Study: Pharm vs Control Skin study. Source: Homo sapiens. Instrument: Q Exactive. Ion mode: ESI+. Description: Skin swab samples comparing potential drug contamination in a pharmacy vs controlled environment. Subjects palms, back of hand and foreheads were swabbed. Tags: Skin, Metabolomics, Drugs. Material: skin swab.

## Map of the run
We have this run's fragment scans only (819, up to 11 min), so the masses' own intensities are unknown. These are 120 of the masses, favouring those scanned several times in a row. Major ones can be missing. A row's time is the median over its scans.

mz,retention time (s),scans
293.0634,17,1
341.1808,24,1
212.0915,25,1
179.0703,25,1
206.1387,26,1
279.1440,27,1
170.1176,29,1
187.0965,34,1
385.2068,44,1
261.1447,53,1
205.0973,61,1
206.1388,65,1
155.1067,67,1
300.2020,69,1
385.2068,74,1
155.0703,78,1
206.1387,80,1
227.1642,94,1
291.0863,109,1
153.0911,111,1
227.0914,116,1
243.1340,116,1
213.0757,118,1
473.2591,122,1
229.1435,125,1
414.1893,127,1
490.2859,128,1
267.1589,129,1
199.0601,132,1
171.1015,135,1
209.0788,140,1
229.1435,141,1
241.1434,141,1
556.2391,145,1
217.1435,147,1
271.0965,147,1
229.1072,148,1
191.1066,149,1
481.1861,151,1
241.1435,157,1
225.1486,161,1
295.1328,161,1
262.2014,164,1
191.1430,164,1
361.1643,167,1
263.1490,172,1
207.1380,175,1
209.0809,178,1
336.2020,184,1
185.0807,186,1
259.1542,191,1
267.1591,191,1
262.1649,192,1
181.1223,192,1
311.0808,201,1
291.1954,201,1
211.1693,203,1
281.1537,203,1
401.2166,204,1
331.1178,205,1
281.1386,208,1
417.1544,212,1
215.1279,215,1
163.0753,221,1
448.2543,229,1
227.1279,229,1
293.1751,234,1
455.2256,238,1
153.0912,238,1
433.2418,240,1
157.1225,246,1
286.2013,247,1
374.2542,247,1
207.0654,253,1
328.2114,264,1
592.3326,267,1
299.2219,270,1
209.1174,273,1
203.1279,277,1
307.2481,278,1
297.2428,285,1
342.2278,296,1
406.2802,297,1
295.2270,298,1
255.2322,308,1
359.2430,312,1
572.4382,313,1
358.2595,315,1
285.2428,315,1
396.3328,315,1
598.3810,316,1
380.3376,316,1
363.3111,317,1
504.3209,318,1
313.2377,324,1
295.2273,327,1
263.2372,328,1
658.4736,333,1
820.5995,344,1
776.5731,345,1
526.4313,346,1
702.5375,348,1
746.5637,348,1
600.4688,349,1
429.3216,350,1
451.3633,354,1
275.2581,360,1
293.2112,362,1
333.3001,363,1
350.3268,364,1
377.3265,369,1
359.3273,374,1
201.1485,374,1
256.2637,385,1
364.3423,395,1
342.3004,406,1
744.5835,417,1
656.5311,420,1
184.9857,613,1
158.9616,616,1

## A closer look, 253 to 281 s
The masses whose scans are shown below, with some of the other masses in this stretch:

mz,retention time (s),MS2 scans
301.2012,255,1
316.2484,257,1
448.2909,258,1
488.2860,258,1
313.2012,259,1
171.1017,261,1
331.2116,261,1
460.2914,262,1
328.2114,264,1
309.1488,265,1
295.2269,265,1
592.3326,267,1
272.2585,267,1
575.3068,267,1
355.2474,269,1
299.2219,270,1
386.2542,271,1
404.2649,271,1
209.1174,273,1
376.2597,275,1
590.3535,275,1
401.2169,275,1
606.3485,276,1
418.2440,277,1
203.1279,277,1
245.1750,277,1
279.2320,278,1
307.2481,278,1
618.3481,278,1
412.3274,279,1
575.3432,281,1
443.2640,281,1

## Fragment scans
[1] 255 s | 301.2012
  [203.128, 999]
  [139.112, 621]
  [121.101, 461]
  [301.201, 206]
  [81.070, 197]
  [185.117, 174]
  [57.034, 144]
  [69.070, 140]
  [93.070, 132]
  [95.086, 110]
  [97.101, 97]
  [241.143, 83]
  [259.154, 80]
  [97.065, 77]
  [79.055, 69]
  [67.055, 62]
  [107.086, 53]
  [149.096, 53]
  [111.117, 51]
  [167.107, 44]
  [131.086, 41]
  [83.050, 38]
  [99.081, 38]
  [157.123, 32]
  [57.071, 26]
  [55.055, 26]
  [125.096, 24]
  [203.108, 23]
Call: Best ion formula, uncertain: C16H29O5+. Confidence 0.85.
Peaks: 301.201 C16H29O5+ (precursor); 259.154 C13H23O5+ loss of C3H6; 241.143 C13H21O4+ loss of C3H8O; 203.128 C10H19O4+ loss of C6H10O; 185.117 C10H17O3+; 167.107 C10H15O2+; 149.096 C10H13O+; 139.112 C9H15O+; 131.086 C10H11+; 121.101 C9H13+; 111.117 C8H15+; 107.086 C8H11+; 97.101 C7H13+; 97.065 C6H9O+; 95.086 C7H11+; 93.070 C7H9+; 81.070 C6H9+; 79.055 C6H7+; 69.070 C5H9+; 67.055 C5H7+; 57.034 C3H5O+
Possible structures for C16H28O5 [M+H]+ (probability): 1-O-(oxiran-2-ylmethyl) 10-O-propan-2-yl decanedioate, CC(C)OC(=O)CCCCCCCCC(=O)OCC1CO1: 20%; CCCOC(=O)CCCCCCCCC(=O)OCC1CO1 (in silico): 4%; none of these: 76%

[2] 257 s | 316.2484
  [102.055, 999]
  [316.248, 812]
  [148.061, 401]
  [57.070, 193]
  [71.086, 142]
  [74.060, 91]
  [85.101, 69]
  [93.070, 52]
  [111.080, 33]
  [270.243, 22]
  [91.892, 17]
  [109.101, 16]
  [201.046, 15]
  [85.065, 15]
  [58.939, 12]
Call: Ion formula C17H34NO4+; adduct and structure open. Confidence 1.00.
Peaks: 316.248 C17H34NO4+ (precursor); 148.061 C5H10NO4+; 102.055 C4H8NO2+; 93.070 C7H9+; 85.101 C6H13+; 74.060 C3H8NO+; 71.086 C5H11+; 57.070 C4H9+

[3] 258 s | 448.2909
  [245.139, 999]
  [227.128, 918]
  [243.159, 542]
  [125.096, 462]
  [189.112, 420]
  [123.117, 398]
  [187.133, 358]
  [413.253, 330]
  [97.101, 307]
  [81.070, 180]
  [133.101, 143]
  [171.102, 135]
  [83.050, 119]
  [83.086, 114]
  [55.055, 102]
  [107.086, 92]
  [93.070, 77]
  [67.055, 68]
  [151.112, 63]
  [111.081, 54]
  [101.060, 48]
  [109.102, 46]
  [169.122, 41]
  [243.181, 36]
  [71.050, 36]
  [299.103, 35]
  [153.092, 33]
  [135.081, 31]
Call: Best ion formula, uncertain: C22H42NO8+.
Peaks: 413.253 C22H37O7+ loss of H2O + NH3; 245.139 C12H21O5+; 243.159 C13H23O4+; 227.128 C12H19O4+; 189.112 C9H17O4+; 187.133 C10H19O3+; 171.102 C9H15O3+; 169.122 C10H17O2+; 151.112 C10H15O+; 133.101 C10H13+; 125.096 C8H13O+; 123.117 C9H15+; 111.081 C7H11O+; 109.102 C8H13+; 107.086 C8H11+; 101.060 C5H9O2+; 97.101 C7H13+; 93.070 C7H9+; 83.086 C6H11+; 83.050 C5H7O+; 81.070 C6H9+; 67.055 C5H7+; 55.055 C4H7+

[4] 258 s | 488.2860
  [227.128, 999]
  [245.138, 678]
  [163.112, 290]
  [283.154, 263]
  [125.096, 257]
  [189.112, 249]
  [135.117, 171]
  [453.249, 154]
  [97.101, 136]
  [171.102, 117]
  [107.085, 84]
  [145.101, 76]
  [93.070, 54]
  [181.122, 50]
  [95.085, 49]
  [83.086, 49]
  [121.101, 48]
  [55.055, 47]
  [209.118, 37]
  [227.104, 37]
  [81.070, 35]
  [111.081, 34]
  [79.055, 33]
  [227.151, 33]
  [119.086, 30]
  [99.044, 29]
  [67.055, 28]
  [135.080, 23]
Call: Best ion formula, uncertain: C24H42NO9+. Another ion of the same compound would help confirm this. Confidence 0.84.
Peaks: 453.249 C24H37O8+ loss of H2O + NH3; 283.154 C15H23O5+; 245.138 C12H21O5+; 227.128 C12H19O4+; 189.112 C9H17O4+; 181.122 C11H17O2+; 171.102 C9H15O3+; 163.112 C11H15O+; 145.101 C11H13+; 135.117 C10H15+; 125.096 C8H13O+; 121.101 C9H13+; 107.085 C8H11+; 97.101 C7H13+; 95.085 C7H11+; 93.070 C7H9+; 83.086 C6H11+; 55.055 C4H7+

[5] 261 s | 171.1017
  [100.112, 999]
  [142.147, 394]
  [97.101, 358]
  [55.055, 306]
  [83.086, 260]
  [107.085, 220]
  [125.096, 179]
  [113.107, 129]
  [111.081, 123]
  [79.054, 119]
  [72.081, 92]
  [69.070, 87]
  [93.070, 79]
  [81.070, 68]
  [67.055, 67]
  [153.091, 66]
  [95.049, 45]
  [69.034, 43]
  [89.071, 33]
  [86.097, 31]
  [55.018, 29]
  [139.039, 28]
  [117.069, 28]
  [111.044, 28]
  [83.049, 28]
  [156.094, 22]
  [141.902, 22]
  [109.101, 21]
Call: Ion C9H15O3+, likely [M+H]+ of C9H14O3; structure open. Confidence 0.78.
Peaks: 153.091 C9H13O2+ loss of H2O; 125.096 C8H13O+ loss of CH2O2; 111.081 C7H11O+ loss of C2H4O2; 107.085 C8H11+ loss of CH2O2 + H2O; 97.101 C7H13+ loss of C2H2O3; 95.049 C6H7O+ loss of C3H8O2; 93.070 C7H9+ loss of C2H6O3; 83.086 C6H11+ loss of C3H4O3; 81.070 C6H9+ loss of C3H6O3; 79.054 C6H7+ loss of C3H8O3; 69.070 C5H9+; 69.034 C4H5O+; 67.055 C5H7+; 55.055 C4H7+

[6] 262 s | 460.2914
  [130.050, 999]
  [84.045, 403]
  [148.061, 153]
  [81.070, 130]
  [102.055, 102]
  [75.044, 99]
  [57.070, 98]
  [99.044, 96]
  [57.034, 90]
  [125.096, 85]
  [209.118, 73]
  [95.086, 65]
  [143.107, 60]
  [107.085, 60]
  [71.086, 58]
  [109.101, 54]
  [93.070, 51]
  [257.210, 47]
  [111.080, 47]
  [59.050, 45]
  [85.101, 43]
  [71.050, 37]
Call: Ion C23H42NO8+, likely [M+H]+ of C23H41NO8; structure open. Confidence 0.77.
Peaks: 209.118 C12H17O3+; 148.061 C5H10NO4+; 143.107 C8H15O2+; 130.050 C5H8NO3+; 125.096 C8H13O+; 111.080 C7H11O+; 109.101 C8H13+; 107.085 C8H11+; 102.055 C4H8NO2+; 99.044 C5H7O2+; 95.086 C7H11+; 93.070 C7H9+; 85.101 C6H13+; 84.045 C4H6NO+; 81.070 C6H9+; 75.044 C3H7O2+; 71.086 C5H11+; 59.050 C3H7O+; 57.070 C4H9+; 57.034 C3H5O+

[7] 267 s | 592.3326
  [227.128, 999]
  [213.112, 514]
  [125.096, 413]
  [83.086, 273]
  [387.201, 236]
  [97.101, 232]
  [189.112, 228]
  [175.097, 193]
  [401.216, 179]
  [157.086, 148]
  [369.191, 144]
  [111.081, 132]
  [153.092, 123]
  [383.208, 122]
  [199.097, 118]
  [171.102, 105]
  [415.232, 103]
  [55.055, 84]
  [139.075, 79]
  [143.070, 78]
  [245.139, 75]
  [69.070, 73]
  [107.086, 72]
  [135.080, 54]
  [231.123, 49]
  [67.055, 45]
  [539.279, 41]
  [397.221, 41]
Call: Best ion formula, uncertain: C28H50NO12+.
Peaks: 415.232 C21H35O8+; 401.216 C20H33O8+; 387.201 C19H31O8+; 383.208 C20H31O7+; 369.191 C19H29O7+; 245.139 C12H21O5+; 231.123 C11H19O5+; 227.128 C12H19O4+; 213.112 C11H17O4+; 199.097 C10H15O4+; 189.112 C9H17O4+; 175.097 C8H15O4+; 171.102 C9H15O3+; 157.086 C8H13O3+; 153.092 C9H13O2+; 143.070 C7H11O3+; 139.075 C8H11O2+; 135.080 C9H11O+; 125.096 C8H13O+; 111.081 C7H11O+; 107.086 C8H11+; 97.101 C7H13+; 83.086 C6H11+; 69.070 C5H9+; 67.055 C5H7+; 55.055 C4H7+

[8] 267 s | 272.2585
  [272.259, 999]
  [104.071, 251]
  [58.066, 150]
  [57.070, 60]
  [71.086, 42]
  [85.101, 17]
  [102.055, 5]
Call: Likely 2-(Dodecyldimethylammonio)acetate, CCCCCCCCCCCC[N+](C)(C)CC(=O)[O-] or a close isomer (C16H33NO2, [M+H]+). Confidence 0.82.
Peaks: 272.259 C16H34NO2+ (precursor); 104.071 C4H10NO2+; 85.101 C6H13+; 71.086 C5H11+; 58.066 C3H8N+; 57.070 C4H9+

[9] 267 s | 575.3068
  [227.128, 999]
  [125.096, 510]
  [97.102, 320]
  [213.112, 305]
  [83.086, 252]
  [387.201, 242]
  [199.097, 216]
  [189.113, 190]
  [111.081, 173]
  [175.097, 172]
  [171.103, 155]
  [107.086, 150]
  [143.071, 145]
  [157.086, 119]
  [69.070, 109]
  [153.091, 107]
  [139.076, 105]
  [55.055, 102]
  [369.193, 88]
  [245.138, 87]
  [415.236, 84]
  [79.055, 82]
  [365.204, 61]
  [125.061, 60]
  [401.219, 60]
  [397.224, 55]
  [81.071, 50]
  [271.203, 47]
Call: Best ion formula, uncertain: C28H47O12+.
Peaks: 387.201 C19H31O8+; 227.128 C12H19O4+; 213.112 C11H17O4+; 199.097 C10H15O4+; 189.113 C9H17O4+; 175.097 C8H15O4+; 171.103 C9H15O3+; 157.086 C8H13O3+; 153.091 C9H13O2+; 143.071 C7H11O3+; 139.076 C8H11O2+; 125.096 C8H13O+; 125.061 C7H9O2+; 111.081 C7H11O+; 107.086 C8H11+; 97.102 C7H13+; 83.086 C6H11+; 81.071 C6H9+; 79.055 C6H7+; 69.070 C5H9+; 55.055 C4H7+

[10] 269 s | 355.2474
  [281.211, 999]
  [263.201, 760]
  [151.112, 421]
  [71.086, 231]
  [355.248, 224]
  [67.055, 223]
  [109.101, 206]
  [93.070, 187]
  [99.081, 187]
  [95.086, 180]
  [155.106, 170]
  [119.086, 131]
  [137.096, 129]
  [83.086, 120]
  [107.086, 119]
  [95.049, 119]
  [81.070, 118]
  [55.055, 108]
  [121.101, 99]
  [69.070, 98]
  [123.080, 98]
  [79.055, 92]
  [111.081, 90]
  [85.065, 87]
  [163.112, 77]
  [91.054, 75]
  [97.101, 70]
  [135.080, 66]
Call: Ion C20H35O5+, likely [M+H]+ of C20H34O5; structure open. Confidence 0.77.
Peaks: 355.248 C20H35O5+ (precursor); 281.211 C17H29O3+ loss of C3H6O2; 263.201 C17H27O2+ loss of C3H8O3; 163.112 C11H15O+; 155.106 C9H15O2+; 151.112 C10H15O+; 137.096 C9H13O+; 135.080 C9H11O+; 123.080 C8H11O+; 121.101 C9H13+; 119.086 C9H11+; 111.081 C7H11O+; 109.101 C8H13+; 107.086 C8H11+; 99.081 C6H11O+; 97.101 C7H13+; 95.086 C7H11+; 95.049 C6H7O+; 93.070 C7H9+; 91.054 C7H7+; 85.065 C5H9O+; 83.086 C6H11+; 81.070 C6H9+; 79.055 C6H7+; 71.086 C5H11+; 69.070 C5H9+; 67.055 C5H7+; 55.055 C4H7+

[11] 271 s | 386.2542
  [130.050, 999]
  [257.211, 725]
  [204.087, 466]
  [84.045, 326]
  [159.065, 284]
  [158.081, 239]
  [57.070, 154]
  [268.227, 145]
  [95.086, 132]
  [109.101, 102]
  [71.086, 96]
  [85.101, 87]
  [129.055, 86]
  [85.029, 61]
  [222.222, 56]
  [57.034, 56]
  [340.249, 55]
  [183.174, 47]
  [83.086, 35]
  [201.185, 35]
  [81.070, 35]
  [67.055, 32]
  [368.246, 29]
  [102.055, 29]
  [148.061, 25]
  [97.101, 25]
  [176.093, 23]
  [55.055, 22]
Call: Ion formula C20H36NO6+; adduct and structure open. Confidence 0.99.
Peaks: 340.249 C19H34NO4+ loss of CH2O2; 268.227 C16H30NO2+; 257.211 C15H29O3+; 222.222 C15H28N+; 204.087 C8H14NO5+; 183.174 C12H23O+; 159.065 C7H11O4+; 158.081 C7H12NO3+; 130.050 C5H8NO3+; 129.055 C6H9O3+; 109.101 C8H13+; 95.086 C7H11+; 85.101 C6H13+; 85.029 C4H5O2+; 84.045 C4H6NO+; 71.086 C5H11+; 57.070 C4H9+; 57.034 C3H5O+

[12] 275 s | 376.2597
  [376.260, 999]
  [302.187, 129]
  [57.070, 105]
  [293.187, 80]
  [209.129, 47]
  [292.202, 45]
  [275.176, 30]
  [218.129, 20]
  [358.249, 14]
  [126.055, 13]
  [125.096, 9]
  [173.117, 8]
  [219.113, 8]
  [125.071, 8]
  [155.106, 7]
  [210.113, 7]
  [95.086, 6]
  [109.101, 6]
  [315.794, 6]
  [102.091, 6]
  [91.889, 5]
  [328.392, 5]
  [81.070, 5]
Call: Likely CC(C)(C)C(=O)Nc1cc(NC(=O)C(C)(C)C)cc(NC(=O)C(C)(C)C)c1 (C21H33N3O3, [M+H]+). Confidence 0.74. Likely class: Benzene and substituted derivatives.
Peaks: 376.260 C21H34N3O3+ (precursor); 358.249 C21H32N3O2+ loss of H2O; 302.187 C17H24N3O2+ loss of C4H10O; 293.187 C16H25N2O3+ loss of C5H9N; 292.202 C16H26N3O2+ from *Nc1cc(NC(=O)C(C)(C)C)cc(NC(=O)C(C)(C)C)c1; 275.176 C16H23N2O2+ from *c1cc(NC(=O)C(C)(C)C)cc(NC(=O)C(C)(C)C)c1; 219.113 C12H15N2O2+; 218.129 C12H16N3O+; 210.113 C11H16NO3+; 209.129 C11H17N2O2+; 173.117 C9H17O3+; 155.106 C9H15O2+; 126.055 C6H8NO2+; 125.096 C8H13O+; 125.071 C6H9N2O+; 109.101 C8H13+; 102.091 C5H12NO+ from *NC(=O)C(C)(C)C; 95.086 C7H11+; 81.070 C6H9+; 57.070 C4H9+ from *C(C)(C)C
Possible structures for C21H33N3O3 [M+H]+ (probability): CC(C)(C)C(=O)Nc1cc(NC(=O)C(C)(C)C)cc(NC(=O)C(C)(C)C)c1: 74%; none of these: 26%

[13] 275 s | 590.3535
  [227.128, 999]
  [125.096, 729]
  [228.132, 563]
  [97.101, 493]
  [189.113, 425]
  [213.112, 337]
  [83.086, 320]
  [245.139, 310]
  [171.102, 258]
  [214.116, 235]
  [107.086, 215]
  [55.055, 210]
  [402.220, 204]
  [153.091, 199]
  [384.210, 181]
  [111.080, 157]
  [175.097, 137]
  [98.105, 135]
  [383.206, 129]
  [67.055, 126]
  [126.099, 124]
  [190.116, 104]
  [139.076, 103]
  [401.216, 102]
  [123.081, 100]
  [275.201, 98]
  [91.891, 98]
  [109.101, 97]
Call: Fragments with one fitting formula: 171.102 C9H15O3+, 153.091 C9H13O2+, 139.076 C8H11O2+, 125.096 C8H13O+, 123.081 C8H11O+, 111.080 C7H11O+, 109.101 C8H13+, 107.086 C8H11+, 97.101 C7H13+, 83.086 C6H11+, 67.055 C5H7+. No formula scored well. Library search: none.

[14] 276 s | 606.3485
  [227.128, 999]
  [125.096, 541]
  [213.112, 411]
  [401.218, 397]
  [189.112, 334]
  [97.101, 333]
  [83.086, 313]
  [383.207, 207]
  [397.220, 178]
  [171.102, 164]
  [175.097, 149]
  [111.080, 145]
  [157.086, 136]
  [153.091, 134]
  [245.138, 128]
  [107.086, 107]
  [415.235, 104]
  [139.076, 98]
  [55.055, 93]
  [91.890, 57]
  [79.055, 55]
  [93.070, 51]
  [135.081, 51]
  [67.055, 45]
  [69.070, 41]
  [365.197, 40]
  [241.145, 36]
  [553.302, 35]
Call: Best ion formula, uncertain: C29H52NO12+.
Peaks: 401.218 C20H33O8+; 383.207 C20H31O7+; 245.138 C12H21O5+; 227.128 C12H19O4+; 213.112 C11H17O4+; 189.112 C9H17O4+; 175.097 C8H15O4+; 171.102 C9H15O3+; 157.086 C8H13O3+; 153.091 C9H13O2+; 139.076 C8H11O2+; 135.081 C9H11O+; 125.096 C8H13O+; 111.080 C7H11O+; 107.086 C8H11+; 97.101 C7H13+; 93.070 C7H9+; 83.086 C6H11+; 79.055 C6H7+; 69.070 C5H9+; 67.055 C5H7+; 55.055 C4H7+

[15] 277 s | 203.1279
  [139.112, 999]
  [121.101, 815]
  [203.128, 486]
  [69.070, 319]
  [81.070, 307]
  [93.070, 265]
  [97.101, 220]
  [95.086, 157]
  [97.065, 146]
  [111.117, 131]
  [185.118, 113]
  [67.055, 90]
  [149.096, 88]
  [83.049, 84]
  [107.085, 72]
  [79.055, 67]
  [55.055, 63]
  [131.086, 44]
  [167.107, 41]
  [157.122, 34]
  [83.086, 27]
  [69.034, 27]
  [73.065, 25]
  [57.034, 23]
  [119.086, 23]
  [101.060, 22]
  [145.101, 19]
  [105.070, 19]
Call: [M+H]+, C10H18O4, O=C(O)CCCCCCCCC(=O)O, Sebacic acid [level 2].
Peaks: 203.128 C10H19O4+ (precursor); 149.096 C10H13O+ loss of 3 H2O; 139.112 C9H15O+ loss of CH2O2 + H2O; 131.086 C10H11+; 121.101 C9H13+; 111.117 C8H15+ loss of C2H4O4; 107.085 C8H11+; 97.101 C7H13+; 97.065 C6H9O+; 95.086 C7H11+; 93.070 C7H9+; 83.049 C5H7O+; 81.070 C6H9+; 79.055 C6H7+; 69.070 C5H9+; 67.055 C5H7+; 55.055 C4H7+

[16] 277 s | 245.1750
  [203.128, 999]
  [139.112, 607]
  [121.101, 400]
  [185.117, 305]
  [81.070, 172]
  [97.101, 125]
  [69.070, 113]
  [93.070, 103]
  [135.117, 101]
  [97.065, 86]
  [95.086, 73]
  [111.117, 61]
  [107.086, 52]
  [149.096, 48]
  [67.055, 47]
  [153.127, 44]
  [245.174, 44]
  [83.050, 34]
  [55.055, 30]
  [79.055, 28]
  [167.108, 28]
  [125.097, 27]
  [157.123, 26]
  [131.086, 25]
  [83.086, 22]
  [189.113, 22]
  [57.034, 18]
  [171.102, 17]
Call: Ion C13H25O4+, likely [M+H]+ of C13H24O4; structure open. Confidence 0.99.
Peaks: 245.174 C13H25O4+ (precursor); 203.128 C10H19O4+ loss of C3H6; 185.117 C10H17O3+ loss of C3H8O; 153.127 C10H17O+ loss of C3H8O3; 149.096 C10H13O+; 139.112 C9H15O+; 135.117 C10H15+; 121.101 C9H13+; 111.117 C8H15+; 107.086 C8H11+; 97.101 C7H13+; 97.065 C6H9O+; 95.086 C7H11+; 93.070 C7H9+; 81.070 C6H9+; 69.070 C5H9+; 67.055 C5H7+

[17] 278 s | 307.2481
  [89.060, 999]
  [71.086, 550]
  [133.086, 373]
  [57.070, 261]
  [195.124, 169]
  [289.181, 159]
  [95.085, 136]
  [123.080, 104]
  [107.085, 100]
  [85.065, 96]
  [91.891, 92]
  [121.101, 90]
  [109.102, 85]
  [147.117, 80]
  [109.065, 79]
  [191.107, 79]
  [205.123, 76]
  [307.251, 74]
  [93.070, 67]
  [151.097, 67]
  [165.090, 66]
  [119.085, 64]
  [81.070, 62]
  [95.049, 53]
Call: [M+H]+ of C16H34O5; a weak lead is CCCCCCCCOCCOCCOCCOCCO or something close to it. Confidence 0.50.
Peaks: 307.251 C16H35O5+ (precursor); 195.124 C8H19O5+; 151.097 C6H15O4+; 147.117 C11H15+; 133.086 C6H13O3+; 123.080 C8H11O+; 121.101 C9H13+; 119.085 C9H11+; 109.102 C8H13+; 109.065 C7H9O+; 107.085 C8H11+; 95.085 C7H11+; 95.049 C6H7O+; 93.070 C7H9+; 89.060 C4H9O2+; 85.065 C5H9O+; 81.070 C6H9+; 71.086 C5H11+; 57.070 C4H9+
Possible structures for C16H34O5 [M+H]+ (probability): CCCCCCCCOCCOCCOCCOCCO: 43%; 2-[2-[2-[2-(3-methylheptoxy)ethoxy]ethoxy]ethoxy]ethanol, CCCCC(C)CCOCCOCCOCCOCCO: 3%; 2-[2-[2-[2-(2-methylheptoxy)ethoxy]ethoxy]ethoxy]ethanol, CCCCCC(C)COCCOCCOCCOCCO: 3%; none of these: 51%

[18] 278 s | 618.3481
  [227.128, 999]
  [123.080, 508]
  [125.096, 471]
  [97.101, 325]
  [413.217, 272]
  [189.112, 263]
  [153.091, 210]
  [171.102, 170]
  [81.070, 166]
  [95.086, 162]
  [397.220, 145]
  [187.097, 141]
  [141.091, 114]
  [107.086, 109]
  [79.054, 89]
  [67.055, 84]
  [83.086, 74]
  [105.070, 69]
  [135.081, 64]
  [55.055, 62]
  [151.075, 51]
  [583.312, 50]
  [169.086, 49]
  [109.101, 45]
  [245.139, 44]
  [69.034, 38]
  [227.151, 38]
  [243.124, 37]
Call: Best ion formula, uncertain: C30H52NO12+. Another ion of the same compound would help confirm this. Confidence 0.68.
Peaks: 583.312 C30H47O11+ loss of H2O + NH3; 413.217 C21H33O8+; 245.139 C12H21O5+; 227.128 C12H19O4+; 189.112 C9H17O4+; 187.097 C9H15O4+; 171.102 C9H15O3+; 169.086 C9H13O3+; 153.091 C9H13O2+; 151.075 C9H11O2+; 141.091 C8H13O2+; 135.081 C9H11O+; 125.096 C8H13O+; 123.080 C8H11O+; 109.101 C8H13+; 107.086 C8H11+; 105.070 C8H9+; 97.101 C7H13+; 95.086 C7H11+; 83.086 C6H11+; 81.070 C6H9+; 79.054 C6H7+; 67.055 C5H7+; 55.055 C4H7+

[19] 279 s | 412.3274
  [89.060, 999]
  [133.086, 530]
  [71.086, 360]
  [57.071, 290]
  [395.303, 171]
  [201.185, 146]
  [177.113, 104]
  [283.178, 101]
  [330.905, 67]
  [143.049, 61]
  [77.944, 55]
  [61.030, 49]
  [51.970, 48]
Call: Ion C20H46NO7+, likely [M+NH4]+ of C20H42O7; structure open. Confidence 0.97.
Peaks: 201.185 C12H25O2+; 177.113 C8H17O4+; 133.086 C6H13O3+; 89.060 C4H9O2+; 71.086 C5H11+; 57.071 C4H9+
Possible structures for C20H42O7 [M+NH4]+ (probability): CCCCCCCCOCCOCCOCCOCCOCCOCCO: 47%; CCCCC(CC)COCCOCCOCCOCCOCCOCCO: 4%; none of these: 49%

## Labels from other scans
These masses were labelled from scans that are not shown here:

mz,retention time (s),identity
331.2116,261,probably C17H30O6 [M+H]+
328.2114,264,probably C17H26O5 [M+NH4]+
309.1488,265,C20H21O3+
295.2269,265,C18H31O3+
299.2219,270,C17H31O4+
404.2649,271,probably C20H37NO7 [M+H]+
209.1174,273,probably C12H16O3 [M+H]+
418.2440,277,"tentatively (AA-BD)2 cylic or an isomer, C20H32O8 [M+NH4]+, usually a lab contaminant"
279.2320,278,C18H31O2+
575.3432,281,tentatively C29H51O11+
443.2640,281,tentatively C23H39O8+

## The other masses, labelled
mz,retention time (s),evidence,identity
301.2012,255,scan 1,tentatively C16H29O5+
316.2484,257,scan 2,C17H34NO4+
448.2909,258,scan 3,tentatively C22H42NO8+
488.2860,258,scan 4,tentatively C24H42NO9+
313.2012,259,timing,probably [M+H-H2O]+ of the molecule that gives 331.2116 (C17H30O6)
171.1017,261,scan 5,probably C9H14O3 [M+H]+
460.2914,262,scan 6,probably C23H41NO8 [M+H]+
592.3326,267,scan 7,tentatively C28H50NO12+
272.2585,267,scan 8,"likely 2-(Dodecyldimethylammonio)acetate or an isomer, C16H33NO2 [M+H]+, usually a lab contaminant"
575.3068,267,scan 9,tentatively C28H47O12+
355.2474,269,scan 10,probably C20H34O5 [M+H]+
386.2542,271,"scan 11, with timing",probably [M+H-H2O]+ of the molecule that gives 404.2649 (C20H37NO7)
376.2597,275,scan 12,"likely CC(C)(C)C(=O)Nc1cc(NC(=O)C(C)(C)C)cc(NC(=O)C(C)(C)C)c1, C21H33N3O3 [M+H]+, usually a lab contaminant"
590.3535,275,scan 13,not assigned
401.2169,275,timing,"probably [M+H]+ of the molecule that gives 418.2440 (tentatively (AA-BD)2 cylic or an isomer), usually a lab contaminant"
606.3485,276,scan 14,tentatively C29H52NO12+
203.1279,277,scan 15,"putatively Sebacic acid, C10H18O4 [M+H]+"
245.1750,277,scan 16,probably C13H24O4 [M+H]+
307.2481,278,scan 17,"tentatively CCCCCCCCOCCOCCOCCOCCO or an isomer, C16H34O5 [M+H]+, usually a lab contaminant"
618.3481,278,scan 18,tentatively C30H52NO12+
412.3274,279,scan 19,probably C20H42O7 [M+NH4]+

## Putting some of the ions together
- At 261 s, 2 masses probably come from one molecule, C17H30O6: 331.2116 [M+H]+ and 313.2012 [M+H-H2O]+.
- At 271 s, 2 masses probably come from one molecule, C20H37NO7: 404.2649 [M+H]+ and 386.2542 [M+H-H2O]+.
- At 277 s, 2 masses probably come from one molecule, tentatively (AA-BD)2 cylic or an isomer (C20H32O8), usually a lab contaminant: 418.2440 [M+NH4]+ and 401.2169 [M+H]+.